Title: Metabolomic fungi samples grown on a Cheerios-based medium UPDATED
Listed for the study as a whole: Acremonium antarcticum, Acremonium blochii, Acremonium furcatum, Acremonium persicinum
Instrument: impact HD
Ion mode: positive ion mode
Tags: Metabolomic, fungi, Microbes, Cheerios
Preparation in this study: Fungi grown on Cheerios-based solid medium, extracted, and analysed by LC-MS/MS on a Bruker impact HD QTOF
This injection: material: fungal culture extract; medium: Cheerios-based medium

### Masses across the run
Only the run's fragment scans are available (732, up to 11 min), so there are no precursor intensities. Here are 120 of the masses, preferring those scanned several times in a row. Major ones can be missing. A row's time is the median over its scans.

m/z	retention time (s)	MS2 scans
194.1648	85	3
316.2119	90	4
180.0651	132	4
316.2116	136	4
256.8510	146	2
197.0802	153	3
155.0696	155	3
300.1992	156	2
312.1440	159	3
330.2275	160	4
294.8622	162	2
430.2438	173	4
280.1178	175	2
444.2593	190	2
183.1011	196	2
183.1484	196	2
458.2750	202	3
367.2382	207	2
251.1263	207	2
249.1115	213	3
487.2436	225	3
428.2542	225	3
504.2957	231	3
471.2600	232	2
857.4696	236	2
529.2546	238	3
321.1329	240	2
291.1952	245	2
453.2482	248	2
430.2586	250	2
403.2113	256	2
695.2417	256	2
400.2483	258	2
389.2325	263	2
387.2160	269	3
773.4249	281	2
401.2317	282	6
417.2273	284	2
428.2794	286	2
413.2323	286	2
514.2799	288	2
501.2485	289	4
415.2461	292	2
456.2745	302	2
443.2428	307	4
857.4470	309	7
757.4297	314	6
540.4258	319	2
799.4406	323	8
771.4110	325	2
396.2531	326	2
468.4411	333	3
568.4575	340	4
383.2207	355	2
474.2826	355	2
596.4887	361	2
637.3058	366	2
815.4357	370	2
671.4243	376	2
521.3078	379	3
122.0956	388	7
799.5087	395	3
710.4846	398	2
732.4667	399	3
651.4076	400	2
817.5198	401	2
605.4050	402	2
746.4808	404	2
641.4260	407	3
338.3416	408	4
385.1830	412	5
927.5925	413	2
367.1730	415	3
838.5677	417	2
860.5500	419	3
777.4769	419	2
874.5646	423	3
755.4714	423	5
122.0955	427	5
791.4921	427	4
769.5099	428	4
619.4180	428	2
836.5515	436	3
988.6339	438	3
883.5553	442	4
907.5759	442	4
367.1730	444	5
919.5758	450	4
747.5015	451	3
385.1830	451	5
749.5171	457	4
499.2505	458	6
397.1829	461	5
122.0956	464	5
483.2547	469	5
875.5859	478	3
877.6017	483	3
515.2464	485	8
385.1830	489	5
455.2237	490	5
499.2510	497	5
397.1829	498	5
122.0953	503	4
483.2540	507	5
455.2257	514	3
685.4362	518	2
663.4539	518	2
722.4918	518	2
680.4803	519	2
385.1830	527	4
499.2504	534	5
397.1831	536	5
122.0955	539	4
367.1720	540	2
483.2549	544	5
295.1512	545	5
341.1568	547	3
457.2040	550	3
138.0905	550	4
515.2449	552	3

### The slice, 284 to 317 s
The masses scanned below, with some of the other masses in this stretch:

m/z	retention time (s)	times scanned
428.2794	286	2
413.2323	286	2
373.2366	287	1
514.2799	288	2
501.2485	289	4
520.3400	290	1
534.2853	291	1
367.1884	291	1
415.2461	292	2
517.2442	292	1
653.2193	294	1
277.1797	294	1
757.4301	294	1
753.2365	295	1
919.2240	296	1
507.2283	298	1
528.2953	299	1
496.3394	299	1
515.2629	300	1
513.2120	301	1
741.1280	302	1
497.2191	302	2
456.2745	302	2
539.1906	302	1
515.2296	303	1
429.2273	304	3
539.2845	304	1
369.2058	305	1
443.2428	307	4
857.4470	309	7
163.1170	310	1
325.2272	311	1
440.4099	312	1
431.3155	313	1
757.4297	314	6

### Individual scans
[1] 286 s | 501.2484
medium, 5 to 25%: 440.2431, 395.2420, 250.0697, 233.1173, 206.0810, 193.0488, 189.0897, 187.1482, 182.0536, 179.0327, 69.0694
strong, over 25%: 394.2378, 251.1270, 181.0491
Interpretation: Ion formula probably C28H37O8+. Estimated probability 0.55. Likely class: Organooxygen compounds.
Annotated peaks: 251.1270 C14H19O4+; 233.1173 C14H17O3+; 193.0488 C10H9O4+; 189.0897 C12H13O2+; 187.1482 C14H19+; 181.0491 C9H9O4+; 179.0327 C9H7O4+; 69.0694 C5H9+

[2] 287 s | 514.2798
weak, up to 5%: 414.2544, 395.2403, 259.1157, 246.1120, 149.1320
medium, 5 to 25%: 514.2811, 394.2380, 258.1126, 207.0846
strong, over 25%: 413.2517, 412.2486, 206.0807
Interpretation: Ranked ion formulas (unconfirmed): C29H40NO7+ 0.36.

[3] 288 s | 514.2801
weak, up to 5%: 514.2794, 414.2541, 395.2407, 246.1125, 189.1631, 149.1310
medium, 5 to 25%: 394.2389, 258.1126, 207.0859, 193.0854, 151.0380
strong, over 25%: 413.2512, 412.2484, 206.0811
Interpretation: Ranked ion formulas (unconfirmed): C29H40NO7+ 0.46.

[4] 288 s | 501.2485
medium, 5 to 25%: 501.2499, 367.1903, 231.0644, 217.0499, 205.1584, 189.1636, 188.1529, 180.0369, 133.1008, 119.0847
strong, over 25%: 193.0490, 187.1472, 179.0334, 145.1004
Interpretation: Ion C28H37O8+, likely [M+H]+ of C28H36O8; structure open. Estimated probability 0.78.
Annotated peaks: 501.2499 C28H37O8+ (precursor); 367.1903 C23H27O4+; 231.0644 C13H11O4+; 217.0499 C12H9O4+; 205.1584 C14H21O+; 193.0490 C10H9O4+; 189.1636 C14H21+; 187.1472 C14H19+; 179.0334 C9H7O4+; 145.1004 C11H13+; 133.1008 C10H13+; 119.0847 C9H11+

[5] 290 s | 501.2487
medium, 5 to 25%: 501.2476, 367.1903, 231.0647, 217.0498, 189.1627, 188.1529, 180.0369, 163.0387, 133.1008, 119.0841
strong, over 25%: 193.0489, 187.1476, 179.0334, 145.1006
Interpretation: Ion C28H37O8+, likely [M+H]+ of C28H36O8; structure open. Estimated probability 0.78.
Annotated peaks: 501.2476 C28H37O8+ (precursor); 367.1903 C23H27O4+; 231.0647 C13H11O4+; 217.0498 C12H9O4+; 193.0489 C10H9O4+; 189.1627 C14H21+; 187.1476 C14H19+; 179.0334 C9H7O4+; 163.0387 C9H7O3+; 145.1006 C11H13+; 133.1008 C10H13+; 119.0841 C9H11+

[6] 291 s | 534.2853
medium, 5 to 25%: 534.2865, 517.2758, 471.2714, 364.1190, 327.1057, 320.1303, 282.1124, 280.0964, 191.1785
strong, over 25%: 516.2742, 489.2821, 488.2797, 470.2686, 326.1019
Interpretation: Tentatively CC1CCC2C(C)(C)C(O)CCC2(C)C12Cc1c(O)cc3c(c1O2)CN(C(Cc1ccccc1)C(=O)O)C3=O (C32H39NO6, [M+H]+). Estimated probability 0.66.
Annotated peaks: 534.2865 C32H40NO6+ (precursor); 516.2742 C32H38NO5+ (H2O lost); 488.2797 C31H38NO4+ (CH2O2 lost); 470.2686 C31H36NO3+ (CH2O2 + H2O lost); 364.1190 C21H18NO5+; 326.1019 C18H16NO5+; 282.1124 C17H16NO3+; 280.0964 C17H14NO3+; 191.1785 C14H23+
Candidates for C32H39NO6 [M+H]+, with the chance of each: CC1CCC2C(C)(C)C(O)CCC2(C)C12Cc1c(O)cc3c(c1O2)CN(C(Cc1ccccc1)C(=O)O)C3=O (66%); SMTP-4, CC(C)=CCCC(C)=CCCC1(C)Oc2c(c(O)cc3c2CN(C(Cc2ccccc2)C(=O)O)C3=O)CC1O (15%); not listed (19%)

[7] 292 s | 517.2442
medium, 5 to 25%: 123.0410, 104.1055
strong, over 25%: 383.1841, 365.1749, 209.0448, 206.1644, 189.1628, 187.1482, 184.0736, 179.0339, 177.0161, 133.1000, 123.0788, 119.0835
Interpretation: Fragments with one fitting formula: 104.1055 C5H14NO+. Often a marker: 104.1055 (choline); isomers are possible.

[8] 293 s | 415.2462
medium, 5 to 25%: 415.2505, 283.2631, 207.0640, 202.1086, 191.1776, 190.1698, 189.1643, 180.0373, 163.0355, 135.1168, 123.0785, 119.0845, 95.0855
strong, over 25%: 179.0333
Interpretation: Ion formula probably C25H35O5+. Estimated probability 0.57.
Annotated peaks: 415.2505 C25H35O5+ (precursor); 207.0640 C11H11O4+; 191.1776 C14H23+; 189.1643 C14H21+; 179.0333 C9H7O4+; 135.1168 C10H15+; 119.0845 C9H11+; 95.0855 C7H11+

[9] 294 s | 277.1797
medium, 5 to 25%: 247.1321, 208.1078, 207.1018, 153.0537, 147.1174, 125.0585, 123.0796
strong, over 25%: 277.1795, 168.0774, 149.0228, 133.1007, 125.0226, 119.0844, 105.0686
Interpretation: Ion C17H25O3+, likely [M+H]+ of C17H24O3; structure open. Estimated probability 0.81. Likely class: Pyrans.
Annotated peaks: 277.1795 C17H25O3+ (precursor); 247.1321 C15H19O3+ (C2H6 lost); 208.1078 C12H16O3+•; 207.1018 C12H15O3+ (C5H10 lost); 168.0774 C9H12O3+•; 153.0537 C8H9O3+; 149.0228 C8H5O3+; 147.1174 C11H15+; 133.1007 C10H13+; 125.0585 C7H9O2+; 125.0226 C6H5O3+; 119.0844 C9H11+; 105.0686 C8H9+
Candidates for C17H24O3 [M+H]+, with the chance of each: Acrepyrone A, CC=C(C)CC(C)=CC(C)c1cc(=O)c(C)c(OC)o1 (11%); CCC(C)C=C(C)C=C(C)c1oc(=O)cc(OC)c1C (in silico) (3%); not listed (86%)

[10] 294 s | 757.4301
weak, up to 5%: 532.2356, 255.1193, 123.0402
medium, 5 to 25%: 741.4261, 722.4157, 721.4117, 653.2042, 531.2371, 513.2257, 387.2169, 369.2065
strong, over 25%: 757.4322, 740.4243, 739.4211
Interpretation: Mass differences fit H2O to 739.4211. Ranked ion formulas (unconfirmed): C34H65N2O16+ 0.11.

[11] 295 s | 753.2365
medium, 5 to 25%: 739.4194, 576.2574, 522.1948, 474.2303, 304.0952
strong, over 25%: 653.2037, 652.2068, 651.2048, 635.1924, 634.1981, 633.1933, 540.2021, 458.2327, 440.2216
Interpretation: Not annotated.

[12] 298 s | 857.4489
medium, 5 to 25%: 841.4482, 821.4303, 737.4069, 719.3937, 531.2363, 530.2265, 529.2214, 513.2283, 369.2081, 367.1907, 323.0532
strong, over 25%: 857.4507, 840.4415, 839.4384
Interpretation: Ion formula probably C50H65O12+. A better scan would help confirm this. Estimated probability 0.87.
Annotated peaks: 857.4507 C50H65O12+ (precursor); 840.4415 C50H64O11+•; 839.4384 C50H63O11+ (H2O lost); 737.4069 C46H57O8+; 531.2363 C32H35O7+; 529.2214 C32H33O7+; 369.2081 C16H33O9+; 367.1907 C23H27O4+; 323.0532 C18H11O6+

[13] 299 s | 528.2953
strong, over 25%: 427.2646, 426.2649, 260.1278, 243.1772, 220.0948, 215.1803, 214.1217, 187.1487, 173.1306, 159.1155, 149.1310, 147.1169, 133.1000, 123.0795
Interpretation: Fragments with one fitting formula: 147.1169 C11H15+.

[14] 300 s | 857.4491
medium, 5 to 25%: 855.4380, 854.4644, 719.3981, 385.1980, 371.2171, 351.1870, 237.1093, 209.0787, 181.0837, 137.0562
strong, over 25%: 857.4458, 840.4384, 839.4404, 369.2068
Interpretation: Ion formula probably C50H65O12+. A better scan would help confirm this. Estimated probability 0.74.
Annotated peaks: 857.4458 C50H65O12+ (precursor); 840.4384 C50H64O11+•; 839.4404 C50H63O11+ (H2O lost); 719.3981 C39H59O12+; 385.1980 C23H29O5+; 369.2068 C23H29O4+; 209.0787 C11H13O4+

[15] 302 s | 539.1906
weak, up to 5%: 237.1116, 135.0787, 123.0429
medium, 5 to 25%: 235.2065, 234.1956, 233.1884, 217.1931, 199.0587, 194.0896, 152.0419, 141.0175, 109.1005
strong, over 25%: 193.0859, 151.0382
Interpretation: Ion formula probably C29H31O10+. Estimated probability 0.56.
Annotated peaks: 237.1116 C13H17O4+; 199.0587 C9H11O5+; 193.0859 C11H13O3+; 151.0382 C8H7O3+; 141.0175 C6H5O4+; 109.1005 C8H13+
Candidates for C29H30O10 [M+H]+, with the chance of each: Colletotric B, COC(=O)c1c(O)cc(OC(=O)c2c(C)c(OC)c(C)c(OC(=O)c3c(C)cc(O)cc3O)c2C)c(C)c1C (8%); Thielavin M, COc1c(C)c(OC(=O)c2c(C)cc(O)cc2O)c(C)c(C)c1C(=O)Oc1c(C)c(C)c(C(=O)O)c(O)c1C (7%); not listed (85%)

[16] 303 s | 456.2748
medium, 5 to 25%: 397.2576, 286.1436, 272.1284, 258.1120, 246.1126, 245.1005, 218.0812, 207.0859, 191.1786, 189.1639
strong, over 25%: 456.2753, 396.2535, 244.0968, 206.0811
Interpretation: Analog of Stachybomycin E (CC(=O)OC1CCC2(C)C(CCC(C)C23Cc2c(O)cc4c(c2O3)CNC4=O)C1(C)C); mass difference +28.0313, +C2H4. 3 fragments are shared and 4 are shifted. Formula C27H37NO5, [M+H]+. The link is tentative.
Annotated peaks: 456.2753 C27H38NO5+ (precursor); 396.2535 C25H34NO3+ (C2H4O2 lost); 286.1436 C17H20NO3+; 258.1120 C15H16NO3+; 246.1126 C14H16NO3+; 244.0968 C14H14NO3+; 218.0812 C12H12NO3+; 206.0811 C11H12NO3+; 191.1786 C14H23+

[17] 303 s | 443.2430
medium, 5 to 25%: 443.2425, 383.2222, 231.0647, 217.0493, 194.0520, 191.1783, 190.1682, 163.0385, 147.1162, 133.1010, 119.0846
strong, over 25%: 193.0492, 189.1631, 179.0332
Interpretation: The ion is C26H35O6+. Estimated probability 0.99.
Annotated peaks: 443.2425 C26H35O6+ (precursor); 383.2222 C24H31O4+ (C2H4O2 lost); 231.0647 C13H11O4+; 217.0493 C12H9O4+; 193.0492 C10H9O4+; 191.1783 C14H23+; 189.1631 C14H21+; 179.0332 C9H7O4+; 163.0385 C9H7O3+; 147.1162 C11H15+; 133.1010 C10H13+; 119.0846 C9H11+

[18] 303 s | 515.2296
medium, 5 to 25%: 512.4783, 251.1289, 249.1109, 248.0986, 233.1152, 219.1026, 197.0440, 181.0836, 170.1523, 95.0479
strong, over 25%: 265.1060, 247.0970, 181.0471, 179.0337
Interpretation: Ion formula probably C28H35O9+. Estimated probability 0.81.
Annotated peaks: 265.1060 C14H17O5+; 251.1289 C14H19O4+; 249.1109 C14H17O4+; 247.0970 C14H15O4+; 233.1152 C14H17O3+; 219.1026 C13H15O3+; 197.0440 C9H9O5+; 179.0337 C9H7O4+; 95.0479 C6H7O+
Candidates for C28H34O9 [M+H]+, with the chance of each: CC=CC=CC(O)=C1C(=O)C(C)=C(O)C2(C)OC3(O)C(C)(O)C(=O)C(C(=O)CCC=CC)=C(O)C3(C)C12 (23%); not listed (77%)

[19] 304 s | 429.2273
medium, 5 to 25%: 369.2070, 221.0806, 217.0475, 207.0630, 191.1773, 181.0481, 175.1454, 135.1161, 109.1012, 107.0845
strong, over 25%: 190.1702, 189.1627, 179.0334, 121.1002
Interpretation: C25H32O6, [M+H]+: CC(=O)OC1CCC2(C)C(CCC(C)C23Cc2c(O)cc4c(c2O3)COC4=O)C1(C)C or an isomer (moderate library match). (Organoheterocyclic compounds / Isocoumarans).
Annotated peaks: 369.2070 C23H29O4+ (C2H4O2 lost); 221.0806 C12H13O4+; 207.0630 C11H11O4+; 190.1702 C14H22+•; 189.1627 C14H21+; 181.0481 C9H9O4+; 179.0334 C9H7O4+; 135.1161 C10H15+; 121.1002 C9H13+; 109.1012 C8H13+; 107.0845 C8H11+

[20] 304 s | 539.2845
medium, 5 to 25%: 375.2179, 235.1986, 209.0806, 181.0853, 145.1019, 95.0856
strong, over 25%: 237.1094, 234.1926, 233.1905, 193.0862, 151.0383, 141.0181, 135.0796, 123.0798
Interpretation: Fragments with one fitting formula: 145.1019 C11H13+, 95.0856 C7H11+.

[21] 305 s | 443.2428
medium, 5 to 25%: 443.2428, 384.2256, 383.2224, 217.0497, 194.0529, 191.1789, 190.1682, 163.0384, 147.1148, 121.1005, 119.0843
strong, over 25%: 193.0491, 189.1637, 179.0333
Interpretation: The ion is C26H35O6+. Estimated probability 0.99.
Annotated peaks: 443.2428 C26H35O6+ (precursor); 383.2224 C24H31O4+ (C2H4O2 lost); 217.0497 C12H9O4+; 193.0491 C10H9O4+; 191.1789 C14H23+; 189.1637 C14H21+; 179.0333 C9H7O4+; 163.0384 C9H7O3+; 121.1005 C9H13+; 119.0843 C9H11+

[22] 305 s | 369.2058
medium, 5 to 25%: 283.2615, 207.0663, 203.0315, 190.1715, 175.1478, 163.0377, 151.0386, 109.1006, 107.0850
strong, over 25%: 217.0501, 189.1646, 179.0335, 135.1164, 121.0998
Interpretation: [M+H-H2O]+ of C23H30O5; probably Stachybotrane A, CC1CCC2C(C)(C)C(O)CCC2(C)C12Cc1c(O)cc3c(c1O2)COC3=O or a near isomer. Estimated probability 0.72.
Annotated peaks: 217.0501 C12H9O4+; 190.1715 C14H22+•; 189.1646 C14H21+; 179.0335 C9H7O4+; 175.1478 C13H19+; 163.0377 C9H7O3+; 151.0386 C8H7O3+; 135.1164 C10H15+; 121.0998 C9H13+; 109.1006 C8H13+; 107.0850 C8H11+
Candidates for C23H30O5 [M+H-H2O]+, with the chance of each: Stachybotrane A, CC1CCC2C(C)(C)C(O)CCC2(C)C12Cc1c(O)cc3c(c1O2)COC3=O (35%); Stachartin B, CC1CCC2C(C)(C)C(O)CCC2(C)C12Cc1c(O)cc3c(c1O2)C(=O)OC3 (7%); Stachybotrydial, CC1CCC2C(C)(C)C(O)CCC2(C)C12Cc1c(O)cc(C=O)c(C=O)c1O2 (6%); not listed (52%)

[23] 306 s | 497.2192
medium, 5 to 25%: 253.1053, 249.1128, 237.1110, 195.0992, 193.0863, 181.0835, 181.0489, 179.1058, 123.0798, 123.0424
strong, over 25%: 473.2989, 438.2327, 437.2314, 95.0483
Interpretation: The ion is C28H33O8+. A better scan would help confirm this. Estimated probability 0.93.
Annotated peaks: 253.1053 C13H17O5+; 249.1128 C14H17O4+; 237.1110 C13H17O4+; 193.0863 C11H13O3+; 181.0489 C9H9O4+; 179.1058 C11H15O2+; 95.0483 C6H7O+
Candidates for C28H32O8 [M+H]+, with the chance of each: bisorbibutenolide, CC=CC=CC(=O)C1C(C2(C)OC(=O)C(C)=C2O)C2C(=C(O)C=CC=CC)C(=O)C1(C)C(=O)C2(C)O (21%); CC=CC=CC(=O)C12C(O)=C(C)C(=O)C(C)(O)C1C1C(=C(O)C=CC=CC)C(=O)C2(C)C(=O)C1(C)O (3%); not listed (76%)

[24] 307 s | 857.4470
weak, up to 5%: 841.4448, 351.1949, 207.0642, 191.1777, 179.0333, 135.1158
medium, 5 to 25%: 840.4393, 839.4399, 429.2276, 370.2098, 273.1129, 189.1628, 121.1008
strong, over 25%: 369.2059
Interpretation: The ion is C50H65O12+. Estimated probability 0.92.
Annotated peaks: 840.4393 C50H64O11+•; 839.4399 C50H63O11+ (H2O lost); 429.2276 C25H33O6+; 369.2059 C23H29O4+; 351.1949 C23H27O3+; 273.1129 C16H17O4+; 207.0642 C11H11O4+; 189.1628 C14H21+; 179.0333 C9H7O4+; 135.1158 C10H15+; 121.1008 C9H13+

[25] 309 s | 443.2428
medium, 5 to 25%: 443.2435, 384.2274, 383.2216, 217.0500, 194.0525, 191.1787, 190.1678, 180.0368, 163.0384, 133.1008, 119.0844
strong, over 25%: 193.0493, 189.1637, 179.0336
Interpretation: The ion is C26H35O6+. Estimated probability 0.99.
Annotated peaks: 443.2435 C26H35O6+ (precursor); 383.2216 C24H31O4+ (C2H4O2 lost); 217.0500 C12H9O4+; 193.0493 C10H9O4+; 191.1787 C14H23+; 189.1637 C14H21+; 179.0336 C9H7O4+; 163.0384 C9H7O3+; 133.1008 C10H13+; 119.0844 C9H11+

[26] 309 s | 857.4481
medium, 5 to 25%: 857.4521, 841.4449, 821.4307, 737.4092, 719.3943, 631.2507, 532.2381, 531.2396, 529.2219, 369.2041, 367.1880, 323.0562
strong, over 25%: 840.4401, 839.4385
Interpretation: Ion formula probably C50H65O12+. A better scan would help confirm this. Estimated probability 0.76.
Annotated peaks: 857.4521 C50H65O12+ (precursor); 840.4401 C50H64O11+•; 839.4385 C50H63O11+ (H2O lost); 631.2507 C36H39O10+; 529.2219 C32H33O7+; 369.2041 C23H29O4+; 367.1880 C23H27O4+; 323.0562 C18H11O6+

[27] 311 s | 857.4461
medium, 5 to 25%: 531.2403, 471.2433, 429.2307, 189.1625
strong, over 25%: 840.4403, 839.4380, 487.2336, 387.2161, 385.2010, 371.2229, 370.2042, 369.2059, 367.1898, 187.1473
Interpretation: Ion formula probably C50H65O12+. Estimated probability 0.77.
Annotated peaks: 840.4403 C50H64O11+•; 839.4380 C50H63O11+ (H2O lost); 531.2403 C25H39O12+; 487.2336 C27H35O8+; 471.2433 C20H39O12+; 429.2307 C18H37O11+; 387.2161 C23H31O5+; 385.2010 C23H29O5+; 371.2229 C23H31O4+; 369.2059 C23H29O4+; 367.1898 C23H27O4+; 189.1625 C14H21+; 187.1473 C14H19+

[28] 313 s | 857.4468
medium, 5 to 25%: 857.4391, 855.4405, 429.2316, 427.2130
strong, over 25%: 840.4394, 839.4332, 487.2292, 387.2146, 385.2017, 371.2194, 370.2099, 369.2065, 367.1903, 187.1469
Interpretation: Ion formula probably C50H65O12+. Estimated probability 0.77.
Annotated peaks: 857.4391 C50H65O12+ (precursor); 840.4394 C50H64O11+•; 839.4332 C50H63O11+ (H2O lost); 487.2292 C27H35O8+; 429.2316 C18H37O11+; 387.2146 C23H31O5+; 385.2017 C23H29O5+; 371.2194 C23H31O4+; 369.2065 C23H29O4+; 367.1903 C23H27O4+; 187.1469 C14H19+

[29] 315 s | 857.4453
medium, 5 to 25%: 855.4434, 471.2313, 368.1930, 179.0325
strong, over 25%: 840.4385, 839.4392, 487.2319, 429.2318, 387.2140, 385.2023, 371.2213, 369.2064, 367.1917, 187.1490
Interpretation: Ion formula probably C50H65O12+. Estimated probability 0.77.
Annotated peaks: 840.4385 C50H64O11+•; 839.4392 C50H63O11+ (H2O lost); 487.2319 C27H35O8+; 471.2313 C34H31O2+; 429.2318 C18H37O11+; 387.2140 C23H31O5+; 385.2023 C23H29O5+; 371.2213 C23H31O4+; 369.2064 C23H29O4+; 367.1917 C23H27O4+; 179.0325 C9H7O4+

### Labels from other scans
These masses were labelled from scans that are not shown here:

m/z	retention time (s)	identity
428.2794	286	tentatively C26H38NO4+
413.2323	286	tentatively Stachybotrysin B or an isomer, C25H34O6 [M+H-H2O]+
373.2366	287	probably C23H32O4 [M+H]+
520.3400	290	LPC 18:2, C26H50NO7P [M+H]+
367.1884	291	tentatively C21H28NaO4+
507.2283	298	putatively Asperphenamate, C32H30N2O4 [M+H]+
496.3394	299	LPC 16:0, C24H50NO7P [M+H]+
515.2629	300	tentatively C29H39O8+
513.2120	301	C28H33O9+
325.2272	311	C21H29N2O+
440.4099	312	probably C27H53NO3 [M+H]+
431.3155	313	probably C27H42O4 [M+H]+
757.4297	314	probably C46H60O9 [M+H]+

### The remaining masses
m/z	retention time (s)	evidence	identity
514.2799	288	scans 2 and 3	not assigned
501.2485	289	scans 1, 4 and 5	probably C28H36O8 [M+H]+
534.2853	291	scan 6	tentatively CC1CCC2C(C)(C)C(O)CCC2(C)C12Cc1c(O)cc3c(c1O2)CN(C(Cc1ccccc1)C(=O)O)C3=O, C32H39NO6 [M+H]+
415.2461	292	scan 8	tentatively C25H35O5+
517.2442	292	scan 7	not assigned
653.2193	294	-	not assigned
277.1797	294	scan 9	probably C17H24O3 [M+H]+
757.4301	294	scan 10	not assigned
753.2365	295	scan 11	not assigned
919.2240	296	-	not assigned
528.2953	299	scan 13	not assigned
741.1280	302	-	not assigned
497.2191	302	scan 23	probably C28H33O8+
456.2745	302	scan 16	probably C27H37NO5 [M+H]+
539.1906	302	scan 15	tentatively C29H31O10+
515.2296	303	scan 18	tentatively C28H35O9+
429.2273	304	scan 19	tentatively CC(=O)OC1CCC2(C)C(CCC(C)C23Cc2c(O)cc4c(c2O3)COC4=O)C1(C)C or an isomer, C25H32O6 [M+H]+
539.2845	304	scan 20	not assigned
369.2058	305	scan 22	likely Stachybotrane A or an isomer, C23H30O5 [M+H-H2O]+
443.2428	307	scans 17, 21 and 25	C26H35O6+
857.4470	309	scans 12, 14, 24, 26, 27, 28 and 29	tentatively C50H65O12+
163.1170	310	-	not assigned